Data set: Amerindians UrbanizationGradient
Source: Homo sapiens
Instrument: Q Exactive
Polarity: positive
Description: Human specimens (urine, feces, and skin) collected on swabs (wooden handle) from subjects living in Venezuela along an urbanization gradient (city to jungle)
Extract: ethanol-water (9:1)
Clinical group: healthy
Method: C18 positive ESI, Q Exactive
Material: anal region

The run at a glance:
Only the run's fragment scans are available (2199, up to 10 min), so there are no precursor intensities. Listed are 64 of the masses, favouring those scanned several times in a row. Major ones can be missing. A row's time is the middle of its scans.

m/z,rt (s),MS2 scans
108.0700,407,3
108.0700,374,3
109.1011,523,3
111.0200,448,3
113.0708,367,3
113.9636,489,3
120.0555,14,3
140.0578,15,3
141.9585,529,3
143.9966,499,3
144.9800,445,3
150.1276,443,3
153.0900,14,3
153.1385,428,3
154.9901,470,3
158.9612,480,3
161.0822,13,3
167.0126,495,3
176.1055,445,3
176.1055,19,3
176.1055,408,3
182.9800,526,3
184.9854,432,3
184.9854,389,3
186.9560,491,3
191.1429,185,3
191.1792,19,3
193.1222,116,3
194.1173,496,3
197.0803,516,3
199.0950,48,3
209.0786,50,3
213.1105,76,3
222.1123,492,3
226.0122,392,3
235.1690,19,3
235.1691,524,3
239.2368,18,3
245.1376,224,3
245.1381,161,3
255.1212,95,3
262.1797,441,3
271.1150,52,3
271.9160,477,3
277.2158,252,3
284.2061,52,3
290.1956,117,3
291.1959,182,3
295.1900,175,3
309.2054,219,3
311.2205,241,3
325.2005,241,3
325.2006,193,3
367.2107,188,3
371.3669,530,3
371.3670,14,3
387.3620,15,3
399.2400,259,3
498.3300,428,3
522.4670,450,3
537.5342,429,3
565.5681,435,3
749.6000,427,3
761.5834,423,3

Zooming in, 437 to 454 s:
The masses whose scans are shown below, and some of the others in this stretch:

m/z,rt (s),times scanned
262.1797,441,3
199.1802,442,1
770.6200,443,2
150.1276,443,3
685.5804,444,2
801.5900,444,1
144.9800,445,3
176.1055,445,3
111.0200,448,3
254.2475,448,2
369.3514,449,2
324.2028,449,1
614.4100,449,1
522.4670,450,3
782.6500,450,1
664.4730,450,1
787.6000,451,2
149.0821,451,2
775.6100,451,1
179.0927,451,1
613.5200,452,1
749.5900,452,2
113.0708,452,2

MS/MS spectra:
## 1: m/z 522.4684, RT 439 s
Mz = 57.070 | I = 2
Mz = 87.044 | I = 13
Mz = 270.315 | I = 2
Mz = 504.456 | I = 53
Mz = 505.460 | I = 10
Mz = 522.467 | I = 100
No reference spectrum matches. Candidate ion formulas, none certain: C36H60NO+, score 0.62. The first would be C36H59NO as [M+H]+. Under C36H60NO+: assigned product ions: 504.456 C36H58N+, 270.315 C18H40N+, 57.070 C4H9+. Losses from the precursor: H2O to 504.456.

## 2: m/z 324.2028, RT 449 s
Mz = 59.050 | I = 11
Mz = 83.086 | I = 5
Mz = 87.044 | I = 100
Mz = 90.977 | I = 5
Likely formula C14H26O7 ([M+NH4]+, ion C14H30NO7+). Confidence 0.74.
Assigned peaks:
59.050 C3H7O+
83.086 C6H11+
87.044 C4H7O2+

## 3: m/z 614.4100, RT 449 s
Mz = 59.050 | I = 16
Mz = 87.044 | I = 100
Best ion formula, uncertain: C29H60NO12+. Confidence 0.52.
Assigned peaks:
59.050 C3H7O+
87.044 C4H7O2+

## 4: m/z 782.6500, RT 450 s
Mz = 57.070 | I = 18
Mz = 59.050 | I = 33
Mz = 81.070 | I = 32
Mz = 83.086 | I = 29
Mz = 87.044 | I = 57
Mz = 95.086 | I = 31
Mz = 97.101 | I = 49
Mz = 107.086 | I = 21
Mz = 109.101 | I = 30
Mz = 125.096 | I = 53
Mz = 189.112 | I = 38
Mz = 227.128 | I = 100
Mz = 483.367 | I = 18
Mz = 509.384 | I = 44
Best ion formula, uncertain: C46H88NO8+.
Assigned peaks:
57.070 C4H9+
59.050 C3H7O+
81.070 C6H9+
83.086 C6H11+
87.044 C4H7O2+
95.086 C7H11+
97.101 C7H13+
107.086 C8H11+
109.101 C8H13+
189.112 C9H17O4+
227.128 C12H19O4+
483.367 C28H51O6+
509.384 C30H53O6+

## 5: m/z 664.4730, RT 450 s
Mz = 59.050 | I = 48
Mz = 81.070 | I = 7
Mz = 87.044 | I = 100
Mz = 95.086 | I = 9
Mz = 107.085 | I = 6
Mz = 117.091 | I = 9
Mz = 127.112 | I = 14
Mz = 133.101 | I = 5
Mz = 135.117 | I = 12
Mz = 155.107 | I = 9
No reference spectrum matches. Candidate ion formulas, none certain: C45H62NO3+, score 0.28. By mass alone: 155.107 C9H15O2+, 135.117 C10H15+, 107.085 C8H11+, 95.086 C7H11+, 87.044 C4H7O2+, 81.070 C6H9+, 59.050 C3H7O+.

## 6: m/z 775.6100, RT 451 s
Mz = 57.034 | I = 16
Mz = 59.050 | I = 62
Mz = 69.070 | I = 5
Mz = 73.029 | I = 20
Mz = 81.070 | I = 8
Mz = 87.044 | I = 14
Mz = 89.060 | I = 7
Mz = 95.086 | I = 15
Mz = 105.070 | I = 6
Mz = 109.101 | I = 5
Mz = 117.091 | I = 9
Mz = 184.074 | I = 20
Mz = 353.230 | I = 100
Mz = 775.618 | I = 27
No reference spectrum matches. No confident formula. By mass alone: 109.101 C8H13+, 105.070 C8H9+, 95.086 C7H11+, 89.060 C4H9O2+, 87.044 C4H7O2+, 81.070 C6H9+, 73.029 C3H5O2+, 69.070 C5H9+, 59.050 C3H7O+, 57.034 C3H5O+.

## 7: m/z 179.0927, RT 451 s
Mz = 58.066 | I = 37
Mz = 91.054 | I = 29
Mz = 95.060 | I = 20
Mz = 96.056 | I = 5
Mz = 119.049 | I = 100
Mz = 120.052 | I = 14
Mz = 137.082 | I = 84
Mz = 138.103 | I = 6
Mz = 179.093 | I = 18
Composition C8H11N4O+; not identified further. Confidence 0.99.
Assigned peaks:
58.066 C3H8N+
95.060 C5H7N2+
96.056 C4H6N3+
137.082 C6H9N4+
179.093 precursor

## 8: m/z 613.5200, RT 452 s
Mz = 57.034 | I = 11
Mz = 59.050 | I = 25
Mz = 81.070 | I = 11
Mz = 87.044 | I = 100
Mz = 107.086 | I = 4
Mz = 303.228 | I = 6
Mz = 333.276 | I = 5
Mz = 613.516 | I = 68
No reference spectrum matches. No confident formula. By mass alone: 87.044 C4H7O2+, 81.070 C6H9+, 59.050 C3H7O+, 57.034 C3H5O+.

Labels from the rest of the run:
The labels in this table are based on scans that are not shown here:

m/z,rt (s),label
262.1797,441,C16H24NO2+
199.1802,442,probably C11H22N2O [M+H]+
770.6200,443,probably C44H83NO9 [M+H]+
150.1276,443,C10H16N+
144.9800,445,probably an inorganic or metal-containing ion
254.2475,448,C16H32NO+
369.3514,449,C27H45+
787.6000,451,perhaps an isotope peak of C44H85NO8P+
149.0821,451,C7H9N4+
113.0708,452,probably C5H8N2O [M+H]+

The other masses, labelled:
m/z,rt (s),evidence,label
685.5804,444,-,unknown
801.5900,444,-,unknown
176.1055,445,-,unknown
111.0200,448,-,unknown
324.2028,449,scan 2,probably C14H26O7 [M+NH4]+
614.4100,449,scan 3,tentatively C29H60NO12+
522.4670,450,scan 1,unknown
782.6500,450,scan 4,tentatively C46H88NO8+
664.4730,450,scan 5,unknown
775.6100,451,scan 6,unknown
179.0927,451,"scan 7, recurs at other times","C8H11N4O+ (perhaps background, or a peak's tail)"
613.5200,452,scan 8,unknown
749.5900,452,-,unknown